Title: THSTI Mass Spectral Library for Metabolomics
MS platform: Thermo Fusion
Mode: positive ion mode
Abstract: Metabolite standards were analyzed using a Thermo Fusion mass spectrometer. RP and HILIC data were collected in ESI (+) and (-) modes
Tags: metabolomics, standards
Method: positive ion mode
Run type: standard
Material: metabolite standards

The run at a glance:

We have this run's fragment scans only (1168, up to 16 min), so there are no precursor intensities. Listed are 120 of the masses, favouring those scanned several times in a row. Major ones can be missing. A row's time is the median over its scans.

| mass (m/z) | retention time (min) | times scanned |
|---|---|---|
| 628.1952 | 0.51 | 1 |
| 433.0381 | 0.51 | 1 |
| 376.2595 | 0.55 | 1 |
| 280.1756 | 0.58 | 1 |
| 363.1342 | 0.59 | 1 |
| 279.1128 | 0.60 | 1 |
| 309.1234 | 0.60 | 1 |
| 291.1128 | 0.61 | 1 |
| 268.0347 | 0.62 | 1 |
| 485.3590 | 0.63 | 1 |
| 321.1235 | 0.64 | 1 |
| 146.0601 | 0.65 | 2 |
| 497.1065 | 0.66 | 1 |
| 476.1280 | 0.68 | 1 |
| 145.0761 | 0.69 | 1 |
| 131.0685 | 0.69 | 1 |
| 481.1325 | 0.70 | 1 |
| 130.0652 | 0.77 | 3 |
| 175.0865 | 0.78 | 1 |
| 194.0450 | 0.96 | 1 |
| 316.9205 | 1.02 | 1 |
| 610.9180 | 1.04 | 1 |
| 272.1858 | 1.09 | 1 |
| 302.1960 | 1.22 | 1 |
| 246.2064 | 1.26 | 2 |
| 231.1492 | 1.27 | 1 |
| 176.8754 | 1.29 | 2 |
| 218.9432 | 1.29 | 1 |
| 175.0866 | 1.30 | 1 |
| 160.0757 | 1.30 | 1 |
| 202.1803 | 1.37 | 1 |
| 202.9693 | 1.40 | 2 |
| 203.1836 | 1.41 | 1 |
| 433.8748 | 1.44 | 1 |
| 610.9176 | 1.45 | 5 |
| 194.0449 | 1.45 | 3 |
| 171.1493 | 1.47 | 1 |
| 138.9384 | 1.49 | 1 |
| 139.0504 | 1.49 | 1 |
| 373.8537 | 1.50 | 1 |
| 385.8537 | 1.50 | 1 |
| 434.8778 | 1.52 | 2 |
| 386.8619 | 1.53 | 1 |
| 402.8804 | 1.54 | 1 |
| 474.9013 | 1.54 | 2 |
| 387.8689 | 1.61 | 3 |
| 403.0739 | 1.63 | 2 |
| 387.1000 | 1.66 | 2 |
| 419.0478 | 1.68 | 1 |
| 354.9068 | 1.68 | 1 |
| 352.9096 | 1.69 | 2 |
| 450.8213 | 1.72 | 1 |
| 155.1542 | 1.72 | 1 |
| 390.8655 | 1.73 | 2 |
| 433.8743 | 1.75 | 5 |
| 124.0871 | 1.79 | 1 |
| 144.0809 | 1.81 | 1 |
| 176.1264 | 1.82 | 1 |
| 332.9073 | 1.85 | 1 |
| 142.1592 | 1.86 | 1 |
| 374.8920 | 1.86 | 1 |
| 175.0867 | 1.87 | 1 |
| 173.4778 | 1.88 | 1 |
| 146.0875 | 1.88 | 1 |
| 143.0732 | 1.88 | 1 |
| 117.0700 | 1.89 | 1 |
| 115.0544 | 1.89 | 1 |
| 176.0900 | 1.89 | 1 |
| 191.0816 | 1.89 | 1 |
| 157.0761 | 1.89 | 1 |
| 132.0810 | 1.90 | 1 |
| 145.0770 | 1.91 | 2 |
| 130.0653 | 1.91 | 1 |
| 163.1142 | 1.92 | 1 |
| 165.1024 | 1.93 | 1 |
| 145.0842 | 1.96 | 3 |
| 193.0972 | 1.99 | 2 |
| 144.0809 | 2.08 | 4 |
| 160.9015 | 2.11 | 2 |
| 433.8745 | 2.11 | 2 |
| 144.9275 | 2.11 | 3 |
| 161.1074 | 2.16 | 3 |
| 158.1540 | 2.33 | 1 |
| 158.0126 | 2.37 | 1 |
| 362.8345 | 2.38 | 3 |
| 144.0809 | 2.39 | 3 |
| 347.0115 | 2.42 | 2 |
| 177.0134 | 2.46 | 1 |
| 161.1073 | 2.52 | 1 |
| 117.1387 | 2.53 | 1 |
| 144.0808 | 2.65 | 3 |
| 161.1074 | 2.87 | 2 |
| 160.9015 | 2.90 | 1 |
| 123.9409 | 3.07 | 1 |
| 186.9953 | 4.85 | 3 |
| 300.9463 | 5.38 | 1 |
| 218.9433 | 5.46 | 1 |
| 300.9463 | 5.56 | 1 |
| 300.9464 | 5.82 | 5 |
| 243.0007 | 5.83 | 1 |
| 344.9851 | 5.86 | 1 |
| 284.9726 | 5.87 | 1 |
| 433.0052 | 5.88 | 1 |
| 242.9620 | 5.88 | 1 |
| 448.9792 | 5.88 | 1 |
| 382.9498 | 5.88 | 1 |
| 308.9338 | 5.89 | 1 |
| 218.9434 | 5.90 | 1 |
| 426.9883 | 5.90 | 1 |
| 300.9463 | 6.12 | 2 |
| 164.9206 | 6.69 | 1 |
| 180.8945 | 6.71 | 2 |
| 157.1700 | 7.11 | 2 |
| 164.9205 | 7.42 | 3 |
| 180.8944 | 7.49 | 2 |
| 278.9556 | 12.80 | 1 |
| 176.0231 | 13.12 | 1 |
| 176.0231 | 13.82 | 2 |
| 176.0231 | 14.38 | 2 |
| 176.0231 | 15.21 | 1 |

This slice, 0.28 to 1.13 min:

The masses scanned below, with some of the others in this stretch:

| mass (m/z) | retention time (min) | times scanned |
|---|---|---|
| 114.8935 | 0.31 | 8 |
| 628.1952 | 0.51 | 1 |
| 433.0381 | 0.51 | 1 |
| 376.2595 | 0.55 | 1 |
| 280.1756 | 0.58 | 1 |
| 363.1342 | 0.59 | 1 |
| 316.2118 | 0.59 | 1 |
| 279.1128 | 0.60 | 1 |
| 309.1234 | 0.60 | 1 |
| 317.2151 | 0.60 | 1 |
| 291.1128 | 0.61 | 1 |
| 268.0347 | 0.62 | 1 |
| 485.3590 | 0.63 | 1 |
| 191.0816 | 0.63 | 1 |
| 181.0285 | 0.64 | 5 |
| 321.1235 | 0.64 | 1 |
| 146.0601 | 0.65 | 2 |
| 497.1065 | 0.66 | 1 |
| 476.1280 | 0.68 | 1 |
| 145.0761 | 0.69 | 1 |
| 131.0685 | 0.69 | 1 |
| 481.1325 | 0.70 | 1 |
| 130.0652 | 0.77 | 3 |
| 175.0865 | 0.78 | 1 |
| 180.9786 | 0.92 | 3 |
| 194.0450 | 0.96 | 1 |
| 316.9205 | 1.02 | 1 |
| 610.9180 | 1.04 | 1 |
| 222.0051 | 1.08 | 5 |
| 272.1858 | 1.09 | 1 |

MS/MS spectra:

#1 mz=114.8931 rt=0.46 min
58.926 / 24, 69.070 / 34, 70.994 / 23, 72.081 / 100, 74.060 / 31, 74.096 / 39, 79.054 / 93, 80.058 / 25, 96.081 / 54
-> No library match. No formula scored well.

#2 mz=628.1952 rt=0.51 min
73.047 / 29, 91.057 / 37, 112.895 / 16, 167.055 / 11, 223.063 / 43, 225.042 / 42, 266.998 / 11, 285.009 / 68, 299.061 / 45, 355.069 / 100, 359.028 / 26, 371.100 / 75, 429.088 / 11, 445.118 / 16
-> Reads as siloxane background ion. Estimated probability 0.95.

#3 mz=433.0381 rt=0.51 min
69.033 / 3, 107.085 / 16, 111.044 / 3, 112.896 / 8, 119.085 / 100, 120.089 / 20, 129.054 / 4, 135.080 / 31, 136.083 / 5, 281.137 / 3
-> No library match. Tentative formulas, best first: C12H18O15P+, score 0.43; C17H14NaO12+, score 0.28. Fragments with one fitting formula: 135.080 C9H11O+, 119.085 C9H11+, 107.085 C8H11+.

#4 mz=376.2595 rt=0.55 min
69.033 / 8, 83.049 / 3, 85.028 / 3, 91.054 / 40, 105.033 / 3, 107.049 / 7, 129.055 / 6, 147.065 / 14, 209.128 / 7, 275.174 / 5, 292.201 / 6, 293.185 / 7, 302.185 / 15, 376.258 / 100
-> Tentatively CC(C)(C)C(=O)Nc1cc(NC(=O)C(C)(C)C)cc(NC(=O)C(C)(C)C)c1 or a related isomer (C21H33N3O3, [M+H]+). Estimated probability 0.51.
Structure candidates for C21H33N3O3 [M+H]+, most likely first:
- CC(C)(C)C(=O)Nc1cc(NC(=O)C(C)(C)C)cc(NC(=O)C(C)(C)C)c1 (0.42)
- N-[3,5-bis(2-methylbutanoylamino)phenyl]-2-methylbutanamide, CCC(C)C(=O)Nc1cc(NC(=O)C(C)CC)cc(NC(=O)C(C)CC)c1 (0.05)
- none of these (0.53)
Assigned peaks:
- 69.033 C4H5O+
- 83.049 C5H7O+
- 85.028 C4H5O2+
- 91.054 C7H7+
- 105.033 C7H5O+
- 107.049 C7H7O+
- 129.055 C6H9O3+
- 209.128 C11H17N2O2+
- 292.201 C16H26N3O2+ (loss of C5H8O)
- 293.185 C16H25N2O3+ (loss of C5H9N)
- 376.258 C21H34N3O3+ precursor

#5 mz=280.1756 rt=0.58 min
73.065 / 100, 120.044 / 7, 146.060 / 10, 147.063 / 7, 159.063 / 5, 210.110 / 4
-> Best ion formula, uncertain: C12H26NO6+. Estimated probability 0.85.
Assigned peaks:
- 73.065 C4H9O+
- 120.044 C7H6NO+
- 146.060 C9H8NO+

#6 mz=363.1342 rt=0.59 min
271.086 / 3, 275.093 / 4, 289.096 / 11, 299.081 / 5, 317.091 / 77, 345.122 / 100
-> C21H19N2O4+; most likely C21H18N2O4 as [M+H]+. No structure assigned.

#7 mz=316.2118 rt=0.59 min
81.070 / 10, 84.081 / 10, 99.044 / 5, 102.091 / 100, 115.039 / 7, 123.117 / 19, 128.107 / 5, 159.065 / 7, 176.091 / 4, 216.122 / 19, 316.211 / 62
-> C16H30NO5+; most likely C16H29NO5 as [M+H]+. No structure assigned. Estimated probability 0.88. Class: Fatty Acyls.
Structure candidates for C16H29NO5 [M+H]+, most likely first:
- COC(=O)CCC(=O)OCCN1C(C)(C)CC(O)CC1(C)C (0.11)
- CC1(C)CC(OC(=O)CCCC(=O)O)CC(C)(C)N1CCO (in silico) (0.03)
- COC(=O)CCC(=O)OC1CC(C)(C)N(CCO)C(C)(C)C1 (in silico) (0.03)
- none of these (0.83)
Assigned peaks:
- 81.070 C6H9+
- 84.081 C5H10N+
- 99.044 C5H7O2+
- 102.091 C5H12NO+
- 115.039 C5H7O3+
- 123.117 C9H15+
- 128.107 C7H14NO+
- 159.065 C7H11O4+
- 176.091 C7H14NO4+
- 216.122 C10H18NO4+
- 316.211 C16H30NO5+ precursor

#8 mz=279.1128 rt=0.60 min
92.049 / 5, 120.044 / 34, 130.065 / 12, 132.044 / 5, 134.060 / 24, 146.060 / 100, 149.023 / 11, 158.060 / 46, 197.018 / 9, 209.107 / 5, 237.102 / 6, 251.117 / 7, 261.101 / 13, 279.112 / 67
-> C17H15N2O2+; most likely C17H14N2O2 as [M+H]+. No structure assigned. Estimated probability 0.97.
Structure candidates for C17H14N2O2 [M+H]+, most likely first:
- O=C1Nc2ccccc2C1CC1C(=O)Nc2ccccc21 (in silico) (0.08)
- Nc1ccc2c(c1)C(=O)C1CC2C(=O)c2cc(N)ccc21 (0.05)
- none of these (0.87)
Assigned peaks:
- 92.049 C6H6N+
- 120.044 C7H6NO+
- 130.065 C9H8N+
- 132.044 C8H6NO+
- 134.060 C8H8NO+
- 146.060 C9H8NO+
- 158.060 C10H8NO+
- 209.107 C14H13N2+ (loss of C3H2O2)
- 237.102 C15H13N2O+ (loss of C2H2O)
- 279.112 C17H15N2O2+ precursor

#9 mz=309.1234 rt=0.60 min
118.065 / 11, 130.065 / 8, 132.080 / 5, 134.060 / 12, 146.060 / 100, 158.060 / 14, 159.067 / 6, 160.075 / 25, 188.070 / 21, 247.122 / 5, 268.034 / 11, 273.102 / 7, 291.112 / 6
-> C18H17N2O3+; most likely C18H16N2O3 as [M+H]+. No structure assigned. Estimated probability 0.84.
Structure candidates for C18H16N2O3 [M+H]+, most likely first:
- 2-[2-(5-hydroxy-1H-indol-3-yl)ethyl]isoindole-1,3-diol, Oc1ccc2[nH]cc(CCn3c(O)c4ccccc4c3O)c2c1 (0.15)
- none of these (0.85)
Assigned peaks:
- 118.065 C8H8N+
- 130.065 C9H8N+
- 132.080 C9H10N+
- 134.060 C8H8NO+
- 146.060 C9H8NO+
- 158.060 C10H8NO+
- 160.075 C10H10NO+
- 188.070 C11H10NO2+
- 247.122 C17H15N2+ (loss of CH2O3)
- 273.102 C18H13N2O+ (loss of 2 H2O)

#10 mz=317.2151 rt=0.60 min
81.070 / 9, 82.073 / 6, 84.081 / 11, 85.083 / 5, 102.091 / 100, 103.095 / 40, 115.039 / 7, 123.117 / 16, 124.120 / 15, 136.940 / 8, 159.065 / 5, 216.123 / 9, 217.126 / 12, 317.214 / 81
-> C16H30NO5+; most likely C16H29NO5 as [M+H]+. No structure assigned. What was isolated is the M+1 isotope of that ion. Estimated probability 0.83.

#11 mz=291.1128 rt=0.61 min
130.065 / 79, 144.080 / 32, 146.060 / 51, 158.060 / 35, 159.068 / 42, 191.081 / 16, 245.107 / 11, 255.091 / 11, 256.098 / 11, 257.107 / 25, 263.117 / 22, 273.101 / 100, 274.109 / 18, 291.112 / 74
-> Elutes with scan 9, and the two masses fit one molecule, C18H16N2O3, as [M+H]+ there and [M+H-H2O]+ here. The ion is then C18H15N2O2+.
Assigned peaks:
- 130.065 C9H8N+
- 144.080 C10H10N+
- 146.060 C9H8NO+
- 158.060 C10H8NO+
- 159.068 C10H9NO+•
- 191.081 C10H11N2O2+
- 245.107 C17H13N2+ (loss of CH2O2)
- 255.091 C18H11N2+ (loss of 2 H2O)
- 274.109 C18H14N2O+•
- 291.112 C18H15N2O2+ precursor

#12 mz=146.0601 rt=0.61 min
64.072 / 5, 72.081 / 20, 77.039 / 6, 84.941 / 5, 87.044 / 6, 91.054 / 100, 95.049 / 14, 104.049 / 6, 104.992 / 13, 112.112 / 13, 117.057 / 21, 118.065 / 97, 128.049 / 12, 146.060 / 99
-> Ion formula C9H8NO+; adduct and structure open. Estimated probability 1.00.
Assigned peaks:
- 77.039 C6H5+ (loss of C3H3NO)
- 91.054 C7H7+ (loss of C2HNO)
- 104.049 C7H6N+ (loss of C2H2O)
- 117.057 C8H7N+•
- 118.065 C8H8N+ (loss of CO)
- 128.049 C9H6N+ (loss of H2O)
- 146.060 C9H8NO+ precursor

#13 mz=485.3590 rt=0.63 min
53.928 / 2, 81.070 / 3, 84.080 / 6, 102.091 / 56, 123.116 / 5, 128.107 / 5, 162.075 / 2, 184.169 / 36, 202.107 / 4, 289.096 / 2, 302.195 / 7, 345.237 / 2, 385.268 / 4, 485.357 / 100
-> C26H49N2O6+; most likely C26H48N2O6 as [M+H]+. No structure assigned. Estimated probability 0.97. Class: Piperidines.
Structure candidates for C26H48N2O6 [M+H]+, most likely first:
- CC1(C)CC(OC(=O)CCC(=O)OC2CC(C)(C)N(CCO)C(C)(C)C2)CC(C)(C)N1CCO (0.49)
- CCON1C(C)(C)CC(OC(=O)CCC(=O)OC2CC(C)(C)N(OCC)C(C)(C)C2)CC1(C)C (0.05)
- none of these (0.46)
Assigned peaks:
- 81.070 C6H9+
- 84.080 C5H10N+
- 102.091 C5H12NO+
- 123.116 C9H15+
- 128.107 C7H14NO+
- 184.169 C11H22NO+
- 202.107 C9H16NO4+
- 485.357 C26H49N2O6+ precursor

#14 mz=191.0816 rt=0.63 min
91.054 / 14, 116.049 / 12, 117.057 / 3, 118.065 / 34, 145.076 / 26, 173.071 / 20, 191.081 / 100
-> Ion formula C10H11N2O2+; adduct and structure open. Estimated probability 1.00.
Assigned peaks:
- 91.054 C7H7+
- 116.049 C8H6N+ (loss of C2H5NO2)
- 118.065 C8H8N+ (loss of C2H3NO2)
- 145.076 C9H9N2+ (loss of CH2O2)
- 173.071 C10H9N2O+ (loss of H2O)
- 191.081 C10H11N2O2+ precursor

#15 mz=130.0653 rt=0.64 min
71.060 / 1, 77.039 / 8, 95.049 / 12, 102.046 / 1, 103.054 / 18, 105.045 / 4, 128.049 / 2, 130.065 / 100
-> C9H7N, seen as [M+H]+. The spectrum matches Quinoline, c1ccc2ncccc2c1 (MSI level 2). Could also be Isoquinoline (c1ccc2cnccc2c1). (Organoheterocyclic compounds / Quinolines and derivatives).
Assigned peaks:
- 77.039 C6H5+ (loss of C3H3N)
- 103.054 C8H7+ (loss of HCN)
- 130.065 C9H8N+ precursor

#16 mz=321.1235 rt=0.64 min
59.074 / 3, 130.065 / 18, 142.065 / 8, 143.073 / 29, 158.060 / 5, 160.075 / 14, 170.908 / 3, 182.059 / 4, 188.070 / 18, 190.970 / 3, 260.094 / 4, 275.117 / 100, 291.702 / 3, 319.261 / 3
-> C19H17N2O3+; most likely C19H16N2O3 as [M+H]+. No structure assigned. Estimated probability 0.95. Class: Indoles and derivatives.
Assigned peaks:
- 130.065 C9H8N+
- 142.065 C10H8N+
- 143.073 C10H9N+•
- 158.060 C10H8NO+
- 160.075 C10H10NO+
- 188.070 C11H10NO2+
- 275.117 C18H15N2O+ (loss of CH2O2)

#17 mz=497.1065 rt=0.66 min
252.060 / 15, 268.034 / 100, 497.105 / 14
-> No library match. Tentative formulas, best first: C19H22N4O10P+, score 0.15.

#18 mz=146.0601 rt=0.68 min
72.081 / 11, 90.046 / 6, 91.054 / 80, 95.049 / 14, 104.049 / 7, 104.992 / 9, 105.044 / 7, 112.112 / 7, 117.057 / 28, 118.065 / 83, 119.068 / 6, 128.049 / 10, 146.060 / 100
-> Ion formula C9H8NO+; adduct and structure open. Estimated probability 1.00.
Assigned peaks:
- 91.054 C7H7+ (loss of C2HNO)
- 104.049 C7H6N+ (loss of C2H2O)
- 117.057 C8H7N+•
- 118.065 C8H8N+ (loss of CO)
- 128.049 C9H6N+ (loss of H2O)
- 146.060 C9H8NO+ precursor

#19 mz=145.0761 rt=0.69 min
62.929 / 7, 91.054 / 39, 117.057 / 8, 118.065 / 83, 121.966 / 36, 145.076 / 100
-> C9H9N2+; most likely C9H8N2 as [M+H]+. No structure assigned. Estimated probability 0.87.
Structure candidates for C9H8N2 [M+H]+, most likely first:
- 4-Phenylimidazole, c1ccc(-c2cnc[nH]2)cc1 (0.06)
- 3-Aminoquinoline, Nc1cnc2ccccc2c1 (0.04)
- none of these (0.90)
Assigned peaks:
- 91.054 C7H7+ (loss of C2H2N2)
- 118.065 C8H8N+ (loss of HCN)
- 145.076 C9H9N2+ precursor

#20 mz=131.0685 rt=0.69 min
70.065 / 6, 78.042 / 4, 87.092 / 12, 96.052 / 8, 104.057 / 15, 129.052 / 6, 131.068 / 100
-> Ion formula C9H8N+; adduct and structure open. What was isolated is the M+1 isotope of that ion.

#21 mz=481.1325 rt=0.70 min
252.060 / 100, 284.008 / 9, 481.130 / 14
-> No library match. No formula scored well.

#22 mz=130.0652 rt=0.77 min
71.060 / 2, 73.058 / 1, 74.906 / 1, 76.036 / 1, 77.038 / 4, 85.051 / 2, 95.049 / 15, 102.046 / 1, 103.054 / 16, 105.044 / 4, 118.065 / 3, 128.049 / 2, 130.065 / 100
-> [M+H]+ of Quinoline (C9H7N); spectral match. n1cccc2ccccc12 Alternative with the same formula: Isoquinoline (c1ccc2cnccc2c1). Class: Organoheterocyclic compounds > Quinolines and derivatives.
Assigned peaks:
- 77.038 C6H5+ (loss of C3H3N)
- 103.054 C8H7+ (loss of HCN)
- 130.065 C9H8N+ precursor

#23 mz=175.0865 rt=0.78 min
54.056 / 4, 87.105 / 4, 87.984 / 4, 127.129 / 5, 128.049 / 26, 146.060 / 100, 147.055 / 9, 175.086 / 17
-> C10H11N2O+; most likely C10H10N2O as [M+H]+. No structure assigned. Estimated probability 0.86.
Structure candidates for C10H10N2O [M+H]+, most likely first:
- spiro[1H-indole-3,3'-azetidine]-2-one, O=C1Nc2ccccc2C12CNC2 (0.13)
- O=C1Nc2ccccc2C12CCN2 (in silico) (0.13)
- none of these (0.74)
Assigned peaks:
- 128.049 C9H6N+ (loss of CH5NO)
- 146.060 C9H8NO+ (loss of CH3N)
- 147.055 C8H7N2O+ (loss of C2H4)
- 175.086 C10H11N2O+ precursor

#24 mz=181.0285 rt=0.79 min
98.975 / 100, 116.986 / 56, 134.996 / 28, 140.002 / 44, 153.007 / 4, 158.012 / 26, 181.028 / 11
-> Reads as calcium adduct ion (CaC6H9N2O2+). Estimated probability 0.89.

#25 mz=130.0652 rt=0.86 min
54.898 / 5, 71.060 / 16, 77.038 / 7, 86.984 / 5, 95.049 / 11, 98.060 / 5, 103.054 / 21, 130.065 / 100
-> Ion formula C9H8N+; adduct and structure open.

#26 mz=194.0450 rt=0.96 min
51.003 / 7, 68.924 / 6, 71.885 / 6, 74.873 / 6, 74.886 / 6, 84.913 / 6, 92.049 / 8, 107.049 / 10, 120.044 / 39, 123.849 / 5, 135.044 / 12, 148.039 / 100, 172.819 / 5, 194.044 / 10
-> C9H8NO4+; most likely C9H7NO4 as [M+H]+. No structure assigned. Estimated probability 0.93.
Structure candidates for C9H7NO4 [M+H]+, most likely first:
- 5,6-Dihydroxy-1H-indole-2-carboxylic acid, O=C(O)c1cc2cc(O)c(O)cc2[nH]1 (0.23)
- none of these (0.77)
Assigned peaks:
- 92.049 C6H6N+
- 107.049 C7H7O+ (loss of C2HNO3)
- 120.044 C7H6NO+ (loss of C2H2O3)
- 135.044 C8H7O2+ (loss of CHNO2)
- 148.039 C8H6NO2+ (loss of CH2O2)
- 194.044 C9H8NO4+ precursor

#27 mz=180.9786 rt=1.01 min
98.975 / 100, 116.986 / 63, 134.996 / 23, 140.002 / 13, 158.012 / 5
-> Reads as inorganic or metal-containing ion. Estimated probability 0.80.

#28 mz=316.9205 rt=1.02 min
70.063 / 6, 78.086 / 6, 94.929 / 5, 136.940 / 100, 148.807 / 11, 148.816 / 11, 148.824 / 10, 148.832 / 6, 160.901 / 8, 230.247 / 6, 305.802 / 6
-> Reads as inorganic or metal-containing ion. A better scan would help confirm this. Estimated probability 0.78.

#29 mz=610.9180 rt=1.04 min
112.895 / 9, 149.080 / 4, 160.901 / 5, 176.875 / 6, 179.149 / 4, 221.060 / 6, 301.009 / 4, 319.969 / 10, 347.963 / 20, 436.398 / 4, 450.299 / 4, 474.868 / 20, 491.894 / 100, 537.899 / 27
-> Reads as inorganic or metal-containing ion. Estimated probability 0.80.

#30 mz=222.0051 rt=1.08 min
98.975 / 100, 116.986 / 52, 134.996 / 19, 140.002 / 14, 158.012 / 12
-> Reads as calcium adduct ion (CaC6H9NO4Na+). Estimated probability 0.94.

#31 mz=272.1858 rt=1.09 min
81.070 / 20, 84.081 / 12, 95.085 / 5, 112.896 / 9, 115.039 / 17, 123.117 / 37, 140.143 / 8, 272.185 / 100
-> Tentatively COC(=O)CCC(=O)OC1CC(C)(C)NC(C)(C)C1 or a related isomer (C14H25NO4, [M+H]+). Estimated probability 0.51.
Structure candidates for C14H25NO4 [M+H]+, most likely first:
- COC(=O)CCC(=O)OC1CC(C)(C)NC(C)(C)C1 (0.38)
- CC1(C)CC(OC(=O)CCCC(=O)O)CC(C)(C)N1 (0.37)
- none of these (0.25)
Assigned peaks:
- 81.070 C6H9+
- 84.081 C5H10N+
- 95.085 C7H11+
- 115.039 C5H7O3+
- 123.117 C9H15+
- 140.143 C9H18N+
- 272.185 C14H26NO4+ precursor

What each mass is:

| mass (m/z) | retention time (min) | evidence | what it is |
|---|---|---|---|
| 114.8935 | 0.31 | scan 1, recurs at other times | unlabelled (perhaps background, or a peak's tail) |
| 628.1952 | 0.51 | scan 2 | probably a siloxane background ion |
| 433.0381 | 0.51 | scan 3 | unlabelled |
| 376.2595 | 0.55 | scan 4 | tentatively CC(C)(C)C(=O)Nc1cc(NC(=O)C(C)(C)C)cc(NC(=O)C(C)(C)C)c1 or an isomer, C21H33N3O3 [M+H]+, usually a lab contaminant |
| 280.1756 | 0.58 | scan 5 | tentatively C12H26NO6+ |
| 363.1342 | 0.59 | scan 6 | probably C21H18N2O4 [M+H]+ |
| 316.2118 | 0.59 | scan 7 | probably C16H29NO5 [M+H]+ |
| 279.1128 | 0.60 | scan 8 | probably C17H14N2O2 [M+H]+ |
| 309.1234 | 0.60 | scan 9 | probably C18H16N2O3 [M+H]+ |
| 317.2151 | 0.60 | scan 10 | perhaps an isotope peak of C16H30NO5+ |
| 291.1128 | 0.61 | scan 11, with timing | probably [M+H-H2O]+ of the molecule that gives 309.1234 (C18H16N2O3) |
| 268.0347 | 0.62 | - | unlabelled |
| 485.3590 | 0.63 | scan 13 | probably C26H48N2O6 [M+H]+ |
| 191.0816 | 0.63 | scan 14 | C10H11N2O2+ |
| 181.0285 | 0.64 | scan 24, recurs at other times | probably a calcium adduct ion (perhaps background, or a peak's tail) |
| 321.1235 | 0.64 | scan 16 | probably C19H16N2O3 [M+H]+ |
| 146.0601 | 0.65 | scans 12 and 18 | C9H8NO+ |
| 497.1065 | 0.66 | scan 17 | unlabelled |
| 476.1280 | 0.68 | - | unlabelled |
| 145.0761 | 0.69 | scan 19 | probably C9H8N2 [M+H]+ |
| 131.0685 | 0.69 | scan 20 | perhaps an isotope peak of C9H8N+ |
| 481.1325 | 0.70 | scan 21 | unlabelled |
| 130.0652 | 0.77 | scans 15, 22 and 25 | putatively Quinoline or an isomer, C9H7N [M+H]+ |
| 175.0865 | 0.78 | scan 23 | probably C10H10N2O [M+H]+ |
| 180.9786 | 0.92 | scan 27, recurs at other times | probably an inorganic or metal-containing ion (perhaps background, or a peak's tail) |
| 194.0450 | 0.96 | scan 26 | probably C9H7NO4 [M+H]+ |
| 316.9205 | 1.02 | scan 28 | probably an inorganic or metal-containing ion |
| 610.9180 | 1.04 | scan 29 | probably an inorganic or metal-containing ion |
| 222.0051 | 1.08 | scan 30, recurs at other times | probably a calcium adduct ion (perhaps background, or a peak's tail) |
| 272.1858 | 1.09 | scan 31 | tentatively COC(=O)CCC(=O)OC1CC(C)(C)NC(C)(C)C1 or an isomer, C14H25NO4 [M+H]+, usually a lab contaminant |

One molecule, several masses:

- At 0.60 min, 2 masses probably come from one molecule, C18H16N2O3: 309.1234 [M+H]+ and 291.1128 [M+H-H2O]+.